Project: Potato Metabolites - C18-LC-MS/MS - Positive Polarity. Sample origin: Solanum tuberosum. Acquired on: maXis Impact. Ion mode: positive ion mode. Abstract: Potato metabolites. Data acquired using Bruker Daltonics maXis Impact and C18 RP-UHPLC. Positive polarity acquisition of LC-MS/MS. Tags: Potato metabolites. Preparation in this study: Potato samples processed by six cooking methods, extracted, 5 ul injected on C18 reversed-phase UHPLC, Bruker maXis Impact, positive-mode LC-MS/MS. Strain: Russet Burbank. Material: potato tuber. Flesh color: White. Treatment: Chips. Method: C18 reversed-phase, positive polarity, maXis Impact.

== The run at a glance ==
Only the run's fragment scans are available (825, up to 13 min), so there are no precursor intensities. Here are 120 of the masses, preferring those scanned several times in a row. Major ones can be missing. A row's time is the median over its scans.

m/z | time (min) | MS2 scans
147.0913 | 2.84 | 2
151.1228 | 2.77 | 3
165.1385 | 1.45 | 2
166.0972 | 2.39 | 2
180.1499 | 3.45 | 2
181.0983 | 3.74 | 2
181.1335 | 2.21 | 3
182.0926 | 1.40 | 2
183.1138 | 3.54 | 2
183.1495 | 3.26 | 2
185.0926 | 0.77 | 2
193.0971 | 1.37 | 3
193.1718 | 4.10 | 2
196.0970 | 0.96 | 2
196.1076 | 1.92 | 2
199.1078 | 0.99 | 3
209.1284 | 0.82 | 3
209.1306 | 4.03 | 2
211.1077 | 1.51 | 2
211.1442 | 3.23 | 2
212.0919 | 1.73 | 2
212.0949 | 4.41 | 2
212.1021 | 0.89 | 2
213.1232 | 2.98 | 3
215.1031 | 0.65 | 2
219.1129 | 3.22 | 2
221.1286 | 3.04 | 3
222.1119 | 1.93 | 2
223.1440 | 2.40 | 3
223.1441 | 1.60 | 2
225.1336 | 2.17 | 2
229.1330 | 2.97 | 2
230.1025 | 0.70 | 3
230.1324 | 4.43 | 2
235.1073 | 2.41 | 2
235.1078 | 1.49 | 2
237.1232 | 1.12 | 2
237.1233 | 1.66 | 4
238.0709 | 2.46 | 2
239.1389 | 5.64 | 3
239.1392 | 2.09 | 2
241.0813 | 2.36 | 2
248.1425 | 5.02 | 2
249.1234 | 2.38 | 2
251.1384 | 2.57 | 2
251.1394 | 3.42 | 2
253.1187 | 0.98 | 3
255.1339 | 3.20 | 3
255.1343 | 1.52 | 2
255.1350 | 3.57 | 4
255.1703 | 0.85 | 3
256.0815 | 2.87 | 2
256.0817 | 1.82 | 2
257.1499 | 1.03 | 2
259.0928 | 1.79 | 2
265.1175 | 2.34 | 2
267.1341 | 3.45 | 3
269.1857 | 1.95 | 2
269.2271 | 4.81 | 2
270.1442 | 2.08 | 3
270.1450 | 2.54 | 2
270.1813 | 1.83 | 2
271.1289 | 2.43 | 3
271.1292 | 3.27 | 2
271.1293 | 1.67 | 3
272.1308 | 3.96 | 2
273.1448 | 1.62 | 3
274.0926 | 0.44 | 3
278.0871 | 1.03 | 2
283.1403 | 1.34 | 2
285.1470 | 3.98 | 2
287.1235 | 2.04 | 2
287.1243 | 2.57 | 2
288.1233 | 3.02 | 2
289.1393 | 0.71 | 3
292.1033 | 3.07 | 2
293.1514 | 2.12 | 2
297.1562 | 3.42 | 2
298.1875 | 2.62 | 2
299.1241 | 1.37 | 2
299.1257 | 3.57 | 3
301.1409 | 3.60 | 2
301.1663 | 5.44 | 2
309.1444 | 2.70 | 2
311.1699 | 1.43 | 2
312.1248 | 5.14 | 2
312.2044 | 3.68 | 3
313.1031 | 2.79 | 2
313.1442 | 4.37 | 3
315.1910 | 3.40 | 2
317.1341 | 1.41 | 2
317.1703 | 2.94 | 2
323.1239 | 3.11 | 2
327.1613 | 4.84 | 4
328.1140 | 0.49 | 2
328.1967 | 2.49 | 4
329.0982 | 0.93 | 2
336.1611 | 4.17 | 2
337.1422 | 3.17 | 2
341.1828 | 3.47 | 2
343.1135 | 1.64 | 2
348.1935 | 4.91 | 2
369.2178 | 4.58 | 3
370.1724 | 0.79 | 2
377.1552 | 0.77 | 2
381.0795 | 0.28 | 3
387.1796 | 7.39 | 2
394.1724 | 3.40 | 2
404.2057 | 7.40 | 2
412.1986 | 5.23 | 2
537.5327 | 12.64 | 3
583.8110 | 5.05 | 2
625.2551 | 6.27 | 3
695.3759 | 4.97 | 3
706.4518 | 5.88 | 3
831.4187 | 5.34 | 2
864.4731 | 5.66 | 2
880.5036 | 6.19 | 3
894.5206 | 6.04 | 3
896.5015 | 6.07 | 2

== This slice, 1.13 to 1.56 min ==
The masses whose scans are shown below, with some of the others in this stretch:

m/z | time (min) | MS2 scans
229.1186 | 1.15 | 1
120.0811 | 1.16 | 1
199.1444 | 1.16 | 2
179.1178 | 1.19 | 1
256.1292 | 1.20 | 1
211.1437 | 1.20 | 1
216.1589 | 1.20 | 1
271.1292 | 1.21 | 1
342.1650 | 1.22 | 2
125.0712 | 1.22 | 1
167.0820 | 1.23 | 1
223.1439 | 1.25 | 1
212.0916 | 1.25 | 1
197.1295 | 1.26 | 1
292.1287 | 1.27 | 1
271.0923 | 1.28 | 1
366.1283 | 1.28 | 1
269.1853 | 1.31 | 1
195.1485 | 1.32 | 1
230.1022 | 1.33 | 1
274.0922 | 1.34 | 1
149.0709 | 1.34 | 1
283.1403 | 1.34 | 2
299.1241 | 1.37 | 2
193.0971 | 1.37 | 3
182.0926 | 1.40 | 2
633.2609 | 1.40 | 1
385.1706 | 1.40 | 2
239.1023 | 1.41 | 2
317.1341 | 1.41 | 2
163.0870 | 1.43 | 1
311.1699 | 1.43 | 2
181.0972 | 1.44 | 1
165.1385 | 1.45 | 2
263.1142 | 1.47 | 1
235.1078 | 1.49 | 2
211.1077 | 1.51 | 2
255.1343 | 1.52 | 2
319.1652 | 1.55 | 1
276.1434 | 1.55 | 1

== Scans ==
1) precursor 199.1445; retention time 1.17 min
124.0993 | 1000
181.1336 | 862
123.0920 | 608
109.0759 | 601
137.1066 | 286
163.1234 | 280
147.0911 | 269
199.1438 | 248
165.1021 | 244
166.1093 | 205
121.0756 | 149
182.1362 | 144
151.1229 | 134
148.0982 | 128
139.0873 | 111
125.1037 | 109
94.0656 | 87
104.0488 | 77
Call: Ion formula C10H19N2O2+; adduct and structure open.
Peak formulas, by exact mass: 199.1438 = C10H19N2O2+ (precursor) | 181.1336 = C10H17N2O+ (loss of H2O) | 166.1093 = C9H14N2O+• | 165.1021 = C9H13N2O+ | 163.1234 = C10H15N2+ (loss of 2 H2O) | 151.1229 = C9H15N2+ (loss of CH4O2) | 148.0982 = C9H12N2+• | 139.0873 = C7H11N2O+ (loss of C3H8O) | 137.1066 = C8H13N2+ (loss of C2H6O2) | 123.0920 = C7H11N2+ (loss of C3H8O2) | 121.0756 = C7H9N2+ | 109.0759 = C6H9N2+ (loss of C4H10O2) | 104.0488 = C7H6N+ | 94.0656 = C6H8N+

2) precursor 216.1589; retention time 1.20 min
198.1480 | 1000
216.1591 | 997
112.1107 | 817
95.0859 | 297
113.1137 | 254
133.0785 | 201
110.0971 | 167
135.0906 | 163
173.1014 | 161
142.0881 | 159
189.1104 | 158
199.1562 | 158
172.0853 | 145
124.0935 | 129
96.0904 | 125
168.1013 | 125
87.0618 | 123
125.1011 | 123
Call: C11H22NO3+; most likely C11H21NO3 as [M+H]+. No structure assigned.

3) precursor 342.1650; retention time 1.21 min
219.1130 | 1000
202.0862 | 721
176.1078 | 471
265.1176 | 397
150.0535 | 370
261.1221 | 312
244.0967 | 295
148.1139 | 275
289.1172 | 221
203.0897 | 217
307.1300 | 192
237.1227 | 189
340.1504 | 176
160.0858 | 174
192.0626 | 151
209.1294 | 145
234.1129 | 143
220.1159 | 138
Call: Ranked ion formulas (unconfirmed): C15H24N3O6+ 0.11.

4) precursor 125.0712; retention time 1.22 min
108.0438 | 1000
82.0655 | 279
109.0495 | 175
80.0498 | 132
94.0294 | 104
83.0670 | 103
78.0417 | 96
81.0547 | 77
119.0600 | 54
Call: C6H9N2O+; most likely C6H8N2O as [M+H]+. No structure assigned.
Peak formulas, by exact mass: 108.0438 = C6H6NO+ (loss of NH3) | 94.0294 = C5H4NO+ (loss of CH5N) | 82.0655 = C5H8N+ (loss of HNCO) | 80.0498 = C5H6N+ (loss of CH3NO)

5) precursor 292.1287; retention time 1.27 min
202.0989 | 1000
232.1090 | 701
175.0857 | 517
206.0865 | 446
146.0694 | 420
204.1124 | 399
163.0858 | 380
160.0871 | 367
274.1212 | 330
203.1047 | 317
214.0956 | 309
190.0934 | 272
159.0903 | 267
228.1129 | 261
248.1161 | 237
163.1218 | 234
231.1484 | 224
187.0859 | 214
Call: C14H18N3O4+; most likely C14H17N3O4 as [M+H]+. No structure assigned.
Peak formulas, by exact mass: 248.1161 = C13H16N2O3+• | 228.1129 = C13H14N3O+ (loss of CH2O2 + H2O) | 214.0956 = C9H14N2O4+• | 204.1124 = C11H14N3O+ (loss of C3H4O3) | 187.0859 = C11H11N2O+ | 175.0857 = C10H11N2O+ | 163.1218 = C10H15N2+ | 163.0858 = C9H11N2O+ | 160.0871 = C9H10N3+ | 159.0903 = C10H11N2+

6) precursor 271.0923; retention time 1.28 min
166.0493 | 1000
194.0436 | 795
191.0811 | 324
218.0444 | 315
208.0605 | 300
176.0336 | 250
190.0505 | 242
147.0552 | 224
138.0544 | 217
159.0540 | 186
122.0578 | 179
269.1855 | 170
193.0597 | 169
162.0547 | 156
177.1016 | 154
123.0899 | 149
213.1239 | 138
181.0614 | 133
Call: C11H15N2O6+; most likely C11H14N2O6 as [M+H]+. No structure assigned.
Peak formulas, by exact mass: 218.0444 = C11H8NO4+ (loss of 2 H2O + NH3) | 208.0605 = C10H10NO4+ (loss of CH5NO2) | 194.0436 = C9H8NO4+ (loss of C2H7NO2) | 193.0597 = C9H9N2O3+ (loss of C2H6O3) | 191.0811 = C10H11N2O2+ (loss of CH4O4) | 190.0505 = C10H8NO3+ | 181.0614 = C8H9N2O3+ (loss of C3H6O3) | 176.0336 = C9H6NO3+ | 166.0493 = C8H8NO3+ | 162.0547 = C9H8NO2+ | 159.0540 = C9H7N2O+ | 147.0552 = C8H7N2O+ | 138.0544 = C7H8NO2+

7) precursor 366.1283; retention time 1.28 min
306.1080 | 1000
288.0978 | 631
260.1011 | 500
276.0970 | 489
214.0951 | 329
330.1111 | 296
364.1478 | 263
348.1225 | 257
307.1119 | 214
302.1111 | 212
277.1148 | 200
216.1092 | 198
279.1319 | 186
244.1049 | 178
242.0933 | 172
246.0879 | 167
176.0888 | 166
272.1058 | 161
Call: Neutral losses: C2H4O2 to 306.1080, CH2O2 + H2O to 302.1111.

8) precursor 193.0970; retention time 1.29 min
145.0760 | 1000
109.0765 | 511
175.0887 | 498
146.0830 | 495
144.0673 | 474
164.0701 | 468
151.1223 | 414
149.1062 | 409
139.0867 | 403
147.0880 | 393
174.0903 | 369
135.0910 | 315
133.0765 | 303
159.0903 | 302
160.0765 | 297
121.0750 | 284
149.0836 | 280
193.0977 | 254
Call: C10H13N2O2+; most likely C10H12N2O2 as [M+H]+. No structure assigned.

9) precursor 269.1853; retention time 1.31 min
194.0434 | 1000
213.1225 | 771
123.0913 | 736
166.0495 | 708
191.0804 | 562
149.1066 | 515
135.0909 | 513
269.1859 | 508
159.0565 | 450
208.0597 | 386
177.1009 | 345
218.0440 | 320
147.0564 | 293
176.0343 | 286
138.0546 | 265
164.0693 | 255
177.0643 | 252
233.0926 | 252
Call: Neutral losses: C4H8 to 213.1225. Low-mass fragments fit 123.0913 C7H11N2+.

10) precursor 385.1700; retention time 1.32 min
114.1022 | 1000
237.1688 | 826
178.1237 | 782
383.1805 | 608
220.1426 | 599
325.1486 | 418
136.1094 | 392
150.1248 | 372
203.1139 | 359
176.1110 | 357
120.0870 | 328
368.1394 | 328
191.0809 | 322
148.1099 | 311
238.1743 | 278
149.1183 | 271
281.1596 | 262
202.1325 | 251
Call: Neutral losses: C2H4O2 to 325.1486.

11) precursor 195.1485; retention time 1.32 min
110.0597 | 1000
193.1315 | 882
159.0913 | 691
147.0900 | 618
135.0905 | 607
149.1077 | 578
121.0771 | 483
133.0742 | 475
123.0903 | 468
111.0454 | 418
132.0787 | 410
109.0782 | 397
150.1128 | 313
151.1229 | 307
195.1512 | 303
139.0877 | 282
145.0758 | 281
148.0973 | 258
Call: Tentative composition C11H19N2O+. The call may need more than this one scan. Some main peaks are unassigned, so the spectrum may be mixed.

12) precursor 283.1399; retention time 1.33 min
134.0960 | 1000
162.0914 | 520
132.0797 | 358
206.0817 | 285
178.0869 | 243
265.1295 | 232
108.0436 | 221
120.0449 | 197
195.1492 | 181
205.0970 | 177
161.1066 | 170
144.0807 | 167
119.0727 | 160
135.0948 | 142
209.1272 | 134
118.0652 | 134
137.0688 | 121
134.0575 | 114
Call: C12H19N4O4+; most likely C12H18N4O4 as [M+H]+. No structure assigned. Likely class: Carboxylic acids and derivatives.
Peak formulas, by exact mass: 265.1295 = C12H17N4O3+ (loss of H2O) | 209.1272 = C11H17N2O2+ (loss of CH2N2O2) | 206.0817 = C11H12NO3+ (loss of CH7N3O) | 205.0970 = C11H13N2O2+ (loss of CH6N2O2) | 195.1492 = C11H19N2O+ (loss of CN2O3) | 178.0869 = C10H12NO2+ | 162.0914 = C10H12NO+ | 161.1066 = C10H13N2+ | 144.0807 = C10H10N+ | 134.0960 = C9H12N+ | 132.0797 = C9H10N+ | 120.0449 = C7H6NO+ | 119.0727 = C8H9N+• | 118.0652 = C8H8N+ | 108.0436 = C6H6NO+

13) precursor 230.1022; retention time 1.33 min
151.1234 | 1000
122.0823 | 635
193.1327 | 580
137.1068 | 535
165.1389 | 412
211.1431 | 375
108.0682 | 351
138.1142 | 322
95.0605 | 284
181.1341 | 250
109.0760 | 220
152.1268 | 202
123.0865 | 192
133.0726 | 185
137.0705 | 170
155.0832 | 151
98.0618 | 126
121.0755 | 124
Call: Tentative composition C10H16NO5+. This scan alone may not settle the call. Some main peaks are unassigned, so the spectrum may be mixed.

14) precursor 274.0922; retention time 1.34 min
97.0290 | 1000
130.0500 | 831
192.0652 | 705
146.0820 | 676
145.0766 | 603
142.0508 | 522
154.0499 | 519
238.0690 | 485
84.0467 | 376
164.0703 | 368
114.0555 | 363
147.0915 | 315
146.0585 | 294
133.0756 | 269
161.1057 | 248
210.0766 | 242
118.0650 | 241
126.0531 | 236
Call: Tentative composition C11H16NO7+.
Peak formulas, by exact mass: 238.0690 = C11H12NO5+ (loss of 2 H2O) | 210.0766 = C10H12NO4+ (loss of CH2O2 + H2O) | 192.0652 = C10H10NO3+ | 164.0703 = C9H10NO2+ | 154.0499 = C7H8NO3+ | 146.0820 = C6H12NO3+ | 142.0508 = C6H8NO3+ | 130.0500 = C5H8NO3+ | 118.0650 = C8H8N+ | 114.0555 = C5H8NO2+ | 97.0290 = C5H5O2+
Candidates for C11H17NO8 [M+H-H2O]+, with the chance of each: O=C(O)C1CCC(=O)N1CC1(O)OCC(O)C(O)C1O: 0.08 | N-Fructosyl pyroglutamate, O=C(O)C1CCC(=O)N1CC1(O)OC(CO)C(O)C1O: 0.04 | none of these: 0.88

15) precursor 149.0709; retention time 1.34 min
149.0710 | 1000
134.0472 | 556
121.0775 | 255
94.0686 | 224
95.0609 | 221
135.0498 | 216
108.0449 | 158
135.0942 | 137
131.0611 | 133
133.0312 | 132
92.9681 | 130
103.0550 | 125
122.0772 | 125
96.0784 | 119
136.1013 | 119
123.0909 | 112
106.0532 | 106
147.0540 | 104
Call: C8H9N2O+; most likely C8H8N2O as [M+H]+. No structure assigned.

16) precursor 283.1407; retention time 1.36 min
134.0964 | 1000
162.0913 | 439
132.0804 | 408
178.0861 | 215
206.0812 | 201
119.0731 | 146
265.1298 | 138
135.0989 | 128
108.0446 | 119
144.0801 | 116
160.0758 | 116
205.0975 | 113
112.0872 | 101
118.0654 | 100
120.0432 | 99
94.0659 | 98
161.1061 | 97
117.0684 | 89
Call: C12H19N4O4+; most likely C12H18N4O4 as [M+H]+. No structure assigned.
Peak formulas, by exact mass: 265.1298 = C12H17N4O3+ (loss of H2O) | 206.0812 = C11H12NO3+ (loss of CH7N3O) | 205.0975 = C11H13N2O2+ (loss of CH6N2O2) | 178.0861 = C10H12NO2+ | 162.0913 = C10H12NO+ | 161.1061 = C10H13N2+ | 160.0758 = C10H10NO+ | 144.0801 = C10H10N+ | 134.0964 = C9H12N+ | 132.0804 = C9H10N+ | 119.0731 = C8H9N+• | 118.0654 = C8H8N+ | 112.0872 = C5H10N3+ | 108.0446 = C6H6NO+ | 94.0659 = C6H8N+

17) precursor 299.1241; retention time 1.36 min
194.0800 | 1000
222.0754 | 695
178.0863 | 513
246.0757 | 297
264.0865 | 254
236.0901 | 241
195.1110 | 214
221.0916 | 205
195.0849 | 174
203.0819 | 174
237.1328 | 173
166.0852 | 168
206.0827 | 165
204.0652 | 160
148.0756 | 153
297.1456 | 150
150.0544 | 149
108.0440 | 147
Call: Tentative composition C13H19N2O6+.
Peak formulas, by exact mass: 264.0865 = C13H14NO5+ (loss of H2O + NH3) | 246.0757 = C13H12NO4+ (loss of 2 H2O + NH3) | 236.0901 = C12H14NO4+ (loss of CH5NO2) | 222.0754 = C11H12NO4+ (loss of C2H7NO2) | 221.0916 = C11H13N2O3+ (loss of C2H6O3) | 204.0652 = C11H10NO3+ | 203.0819 = C11H11N2O2+ | 194.0800 = C10H12NO3+ | 178.0863 = C10H12NO2+ | 166.0852 = C9H12NO2+ | 150.0544 = C8H8NO2+ | 148.0756 = C9H10NO+ | 108.0440 = C6H6NO+

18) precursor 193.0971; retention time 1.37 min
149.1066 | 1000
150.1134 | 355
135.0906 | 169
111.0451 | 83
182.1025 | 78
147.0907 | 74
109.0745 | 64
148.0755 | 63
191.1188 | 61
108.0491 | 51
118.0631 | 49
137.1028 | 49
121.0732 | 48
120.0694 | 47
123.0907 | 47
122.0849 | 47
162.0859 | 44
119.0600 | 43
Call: C10H13N2O2+; most likely C10H12N2O2 as [M+H]+. No structure assigned. Likely class: Pyridines and derivatives.
Peak formulas, by exact mass: 149.1066 = C9H13N2+ (loss of CO2) | 148.0755 = C9H10NO+ (loss of CH3NO) | 123.0907 = C7H11N2+ (loss of C3H2O2) | 119.0600 = C7H7N2+ (loss of C3H6O2) | 111.0451 = C6H7O2+ (loss of C4H6N2)

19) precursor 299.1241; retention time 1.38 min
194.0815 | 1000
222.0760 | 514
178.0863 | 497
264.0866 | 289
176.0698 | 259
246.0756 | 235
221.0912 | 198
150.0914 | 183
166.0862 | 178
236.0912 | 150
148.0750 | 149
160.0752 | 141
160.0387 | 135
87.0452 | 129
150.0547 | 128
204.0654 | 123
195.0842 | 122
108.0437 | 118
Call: Tentative composition C13H19N2O6+.
Peak formulas, by exact mass: 264.0866 = C13H14NO5+ (loss of H2O + NH3) | 246.0756 = C13H12NO4+ (loss of 2 H2O + NH3) | 236.0912 = C12H14NO4+ (loss of CH5NO2) | 222.0760 = C11H12NO4+ (loss of C2H7NO2) | 221.0912 = C11H13N2O3+ (loss of C2H6O3) | 204.0654 = C11H10NO3+ | 194.0815 = C10H12NO3+ | 178.0863 = C10H12NO2+ | 176.0698 = C10H10NO2+ | 166.0862 = C9H12NO2+ | 160.0752 = C10H10NO+ | 160.0387 = C9H6NO2+ | 150.0914 = C9H12NO+ | 150.0547 = C8H8NO2+ | 148.0750 = C9H10NO+ | 108.0437 = C6H6NO+ | 87.0452 = C4H7O2+

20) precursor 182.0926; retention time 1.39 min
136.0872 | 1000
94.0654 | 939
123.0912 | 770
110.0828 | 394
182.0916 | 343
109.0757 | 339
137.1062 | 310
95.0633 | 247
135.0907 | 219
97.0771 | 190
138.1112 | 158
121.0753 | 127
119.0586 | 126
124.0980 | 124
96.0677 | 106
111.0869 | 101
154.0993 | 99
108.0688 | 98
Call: C8H12N3O2+; most likely C8H11N3O2 as [M+H]+. No structure assigned.
Peak formulas, by exact mass: 182.0916 = C8H12N3O2+ (precursor) | 136.0872 = C7H10N3+ (loss of CH2O2) | 123.0912 = C7H11N2+ (loss of CHNO2) | 121.0753 = C7H9N2+ (loss of CH3NO2) | 109.0757 = C6H9N2+ (loss of C2H3NO2) | 97.0771 = C5H9N2+ (loss of C3H3NO2) | 94.0654 = C6H8N+ (loss of C2H4N2O2)

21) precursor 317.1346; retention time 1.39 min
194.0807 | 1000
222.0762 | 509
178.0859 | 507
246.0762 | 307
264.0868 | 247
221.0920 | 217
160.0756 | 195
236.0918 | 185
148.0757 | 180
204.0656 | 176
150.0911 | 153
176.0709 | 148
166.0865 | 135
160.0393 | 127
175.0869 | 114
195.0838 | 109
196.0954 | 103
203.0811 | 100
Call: Tentative composition C13H21N2O7+.
Peak formulas, by exact mass: 264.0868 = C13H14NO5+ (loss of 2 H2O + NH3) | 246.0762 = C13H12NO4+ | 236.0918 = C12H14NO4+ | 222.0762 = C11H12NO4+ | 221.0920 = C11H13N2O3+ | 204.0656 = C11H10NO3+ | 203.0811 = C11H11N2O2+ | 196.0954 = C10H14NO3+ | 194.0807 = C10H12NO3+ | 178.0859 = C10H12NO2+ | 176.0709 = C10H10NO2+ | 175.0869 = C10H11N2O+ | 166.0865 = C9H12NO2+ | 160.0756 = C10H10NO+ | 160.0393 = C9H6NO2+ | 150.0911 = C9H12NO+ | 148.0757 = C9H10NO+

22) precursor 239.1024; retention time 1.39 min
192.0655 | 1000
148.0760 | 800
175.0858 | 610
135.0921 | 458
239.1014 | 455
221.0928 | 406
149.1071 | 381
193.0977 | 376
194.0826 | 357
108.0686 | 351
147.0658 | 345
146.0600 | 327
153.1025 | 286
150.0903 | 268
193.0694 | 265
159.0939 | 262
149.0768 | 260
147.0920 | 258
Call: Ion formula C11H15N2O4+; adduct and structure open.
Peak formulas, by exact mass: 239.1014 = C11H15N2O4+ (precursor) | 221.0928 = C11H13N2O3+ (loss of H2O) | 194.0826 = C10H12NO3+ (loss of CH3NO) | 193.0977 = C10H13N2O2+ (loss of CH2O2) | 192.0655 = C10H10NO3+ (loss of CH5NO) | 175.0858 = C10H11N2O+ (loss of CH2O2 + H2O) | 153.1025 = C8H13N2O+ (loss of C3H2O3) | 150.0903 = C9H12NO+ (loss of C2H3NO3) | 149.1071 = C9H13N2+ (loss of C2H2O4) | 148.0760 = C9H10NO+ (loss of C2H5NO3) | 147.0658 = C6H11O4+ (loss of C5H4N2) | 146.0600 = C9H8NO+ (loss of C2H7NO3) | 108.0686 = C6H8N2+•

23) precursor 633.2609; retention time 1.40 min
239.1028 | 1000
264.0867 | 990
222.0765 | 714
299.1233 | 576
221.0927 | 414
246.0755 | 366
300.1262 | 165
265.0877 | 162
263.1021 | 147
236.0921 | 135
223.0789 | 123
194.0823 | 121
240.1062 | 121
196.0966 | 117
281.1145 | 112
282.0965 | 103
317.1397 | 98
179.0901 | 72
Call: Tentative composition C26H41N4O14+.
Peak formulas, by exact mass: 299.1233 = C13H19N2O6+ | 282.0965 = C13H16NO6+ | 281.1145 = C13H17N2O5+ | 264.0867 = C13H14NO5+ | 263.1021 = C13H15N2O4+ | 246.0755 = C13H12NO4+ | 239.1028 = C11H15N2O4+ | 236.0921 = C12H14NO4+ | 222.0765 = C11H12NO4+ | 221.0927 = C11H13N2O3+ | 196.0966 = C10H14NO3+ | 194.0823 = C10H12NO3+

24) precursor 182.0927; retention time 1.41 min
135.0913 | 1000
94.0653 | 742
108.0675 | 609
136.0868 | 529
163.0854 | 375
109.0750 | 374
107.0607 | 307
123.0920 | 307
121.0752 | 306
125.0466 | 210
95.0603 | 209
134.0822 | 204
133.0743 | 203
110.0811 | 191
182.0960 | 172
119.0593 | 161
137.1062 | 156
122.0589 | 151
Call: C8H12N3O2+; most likely C8H11N3O2 as [M+H]+. No structure assigned.
Peak formulas, by exact mass: 136.0868 = C7H10N3+ (loss of CH2O2) | 125.0466 = C6H7NO2+• | 123.0920 = C7H11N2+ (loss of CHNO2) | 122.0589 = C7H8NO+ (loss of CH4N2O) | 121.0752 = C7H9N2+ (loss of CH3NO2) | 119.0593 = C7H7N2+ (loss of CH5NO2) | 109.0750 = C6H9N2+ (loss of C2H3NO2) | 108.0675 = C6H8N2+• | 107.0607 = C6H7N2+ (loss of C2H5NO2) | 95.0603 = C5H7N2+ (loss of C3H5NO2) | 94.0653 = C6H8N+ (loss of C2H4N2O2)

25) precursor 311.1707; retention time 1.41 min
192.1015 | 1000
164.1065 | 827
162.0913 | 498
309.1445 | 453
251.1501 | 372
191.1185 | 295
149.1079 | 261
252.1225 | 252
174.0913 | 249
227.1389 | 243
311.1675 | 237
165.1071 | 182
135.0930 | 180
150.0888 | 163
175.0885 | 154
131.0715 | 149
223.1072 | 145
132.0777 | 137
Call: Neutral losses: C2H4O2 to 251.1501. Ranked ion formulas (unconfirmed): C14H23N4O4+ 0.43.

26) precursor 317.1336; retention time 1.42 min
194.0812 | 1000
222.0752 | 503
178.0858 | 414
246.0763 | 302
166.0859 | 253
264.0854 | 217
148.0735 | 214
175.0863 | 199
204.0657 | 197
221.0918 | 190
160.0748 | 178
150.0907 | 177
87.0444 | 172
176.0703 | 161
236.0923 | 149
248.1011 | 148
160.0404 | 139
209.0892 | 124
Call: Tentative composition C13H21N2O7+.
Peak formulas, by exact mass: 264.0854 = C13H14NO5+ (loss of 2 H2O + NH3) | 246.0763 = C13H12NO4+ | 236.0923 = C12H14NO4+ | 222.0752 = C11H12NO4+ | 221.0918 = C11H13N2O3+ | 204.0657 = C11H10NO3+ | 194.0812 = C10H12NO3+ | 178.0858 = C10H12NO2+ | 176.0703 = C10H10NO2+ | 175.0863 = C10H11N2O+ | 166.0859 = C9H12NO2+ | 160.0748 = C10H10NO+ | 160.0404 = C9H6NO2+ | 150.0907 = C9H12NO+ | 87.0444 = C4H7O2+

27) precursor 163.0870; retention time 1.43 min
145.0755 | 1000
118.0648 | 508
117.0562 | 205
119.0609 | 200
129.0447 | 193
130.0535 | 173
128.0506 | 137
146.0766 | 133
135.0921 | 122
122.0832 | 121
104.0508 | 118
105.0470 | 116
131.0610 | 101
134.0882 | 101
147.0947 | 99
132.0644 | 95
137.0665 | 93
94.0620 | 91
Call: C9H11N2O+; most likely C9H10N2O as [M+H]+. No structure assigned.
Peak formulas, by exact mass: 145.0755 = C9H9N2+ (loss of H2O) | 131.0610 = C8H7N2+ (loss of CH4O) | 130.0535 = C8H6N2+• | 129.0447 = C8H5N2+ | 128.0506 = C9H6N+ (loss of H2O + NH3) | 122.0832 = C7H10N2+• | 119.0609 = C7H7N2+ (loss of C2H4O) | 118.0648 = C8H8N+ (loss of CH3NO) | 117.0562 = C8H7N+•

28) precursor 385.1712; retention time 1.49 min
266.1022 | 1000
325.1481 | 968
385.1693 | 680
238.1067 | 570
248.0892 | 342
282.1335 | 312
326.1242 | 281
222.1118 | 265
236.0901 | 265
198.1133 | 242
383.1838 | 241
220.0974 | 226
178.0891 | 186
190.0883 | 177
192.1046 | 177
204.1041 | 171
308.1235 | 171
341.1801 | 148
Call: Neutral losses: CO2 to 341.1801, C2H4O2 to 325.1481.

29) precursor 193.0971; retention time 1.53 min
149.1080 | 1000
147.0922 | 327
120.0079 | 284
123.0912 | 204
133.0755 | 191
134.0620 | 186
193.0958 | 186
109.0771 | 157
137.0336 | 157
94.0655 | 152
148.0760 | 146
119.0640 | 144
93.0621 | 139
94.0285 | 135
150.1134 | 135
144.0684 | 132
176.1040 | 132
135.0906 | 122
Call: C10H13N2O2+; most likely C10H12N2O2 as [M+H]+. No structure assigned.
Peak formulas, by exact mass: 193.0958 = C10H13N2O2+ (precursor) | 149.1080 = C9H13N2+ (loss of CO2) | 148.0760 = C9H10NO+ (loss of CH3NO) | 144.0684 = C9H8N2+• | 137.0336 = C6H5N2O2+ (loss of C4H8) | 133.0755 = C8H9N2+ (loss of C2H4O2) | 123.0912 = C7H11N2+ (loss of C3H2O2) | 109.0771 = C6H9N2+ (loss of C4H4O2) | 94.0655 = C6H8N+ (loss of C4H5NO2) | 94.0285 = C5H4NO+ (loss of C5H9NO)

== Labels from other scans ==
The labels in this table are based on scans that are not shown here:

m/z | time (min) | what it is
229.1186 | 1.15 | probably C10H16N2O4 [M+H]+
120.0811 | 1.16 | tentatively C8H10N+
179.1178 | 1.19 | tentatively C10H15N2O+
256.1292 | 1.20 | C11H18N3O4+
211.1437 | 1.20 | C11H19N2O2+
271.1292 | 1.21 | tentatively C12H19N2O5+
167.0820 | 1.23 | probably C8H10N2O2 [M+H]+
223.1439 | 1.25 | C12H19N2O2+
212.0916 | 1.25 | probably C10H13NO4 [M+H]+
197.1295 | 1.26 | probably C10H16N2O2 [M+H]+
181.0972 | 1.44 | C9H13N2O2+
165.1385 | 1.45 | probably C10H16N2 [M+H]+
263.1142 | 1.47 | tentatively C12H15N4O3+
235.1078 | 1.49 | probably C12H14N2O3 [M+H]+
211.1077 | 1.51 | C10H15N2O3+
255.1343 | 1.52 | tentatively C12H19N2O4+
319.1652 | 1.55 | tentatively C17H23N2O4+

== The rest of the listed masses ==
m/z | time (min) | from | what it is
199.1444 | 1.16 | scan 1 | C10H19N2O2+
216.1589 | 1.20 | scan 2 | probably C11H21NO3 [M+H]+
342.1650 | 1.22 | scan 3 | unlabelled
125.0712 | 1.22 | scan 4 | probably C6H8N2O [M+H]+
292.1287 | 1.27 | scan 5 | probably C14H17N3O4 [M+H]+
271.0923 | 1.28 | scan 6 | probably C11H14N2O6 [M+H]+
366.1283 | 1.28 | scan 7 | unlabelled
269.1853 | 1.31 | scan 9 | unlabelled
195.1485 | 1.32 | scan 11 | tentatively C11H19N2O+ (the spectrum may be mixed)
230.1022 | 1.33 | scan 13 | tentatively C10H16NO5+ (the spectrum may be mixed)
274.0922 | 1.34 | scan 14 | tentatively C11H16NO7+
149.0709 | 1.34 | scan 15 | probably C8H8N2O [M+H]+
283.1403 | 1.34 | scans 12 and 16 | probably C12H18N4O4 [M+H]+
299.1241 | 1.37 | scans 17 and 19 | tentatively C13H19N2O6+
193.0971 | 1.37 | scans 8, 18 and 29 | probably C10H12N2O2 [M+H]+
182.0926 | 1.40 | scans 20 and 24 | probably C8H11N3O2 [M+H]+
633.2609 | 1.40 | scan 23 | tentatively C26H41N4O14+
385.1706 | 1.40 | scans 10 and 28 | unlabelled
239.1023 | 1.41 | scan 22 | C11H15N2O4+
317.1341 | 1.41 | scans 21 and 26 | tentatively C13H21N2O7+
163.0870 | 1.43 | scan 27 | probably C9H10N2O [M+H]+
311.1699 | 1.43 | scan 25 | unlabelled
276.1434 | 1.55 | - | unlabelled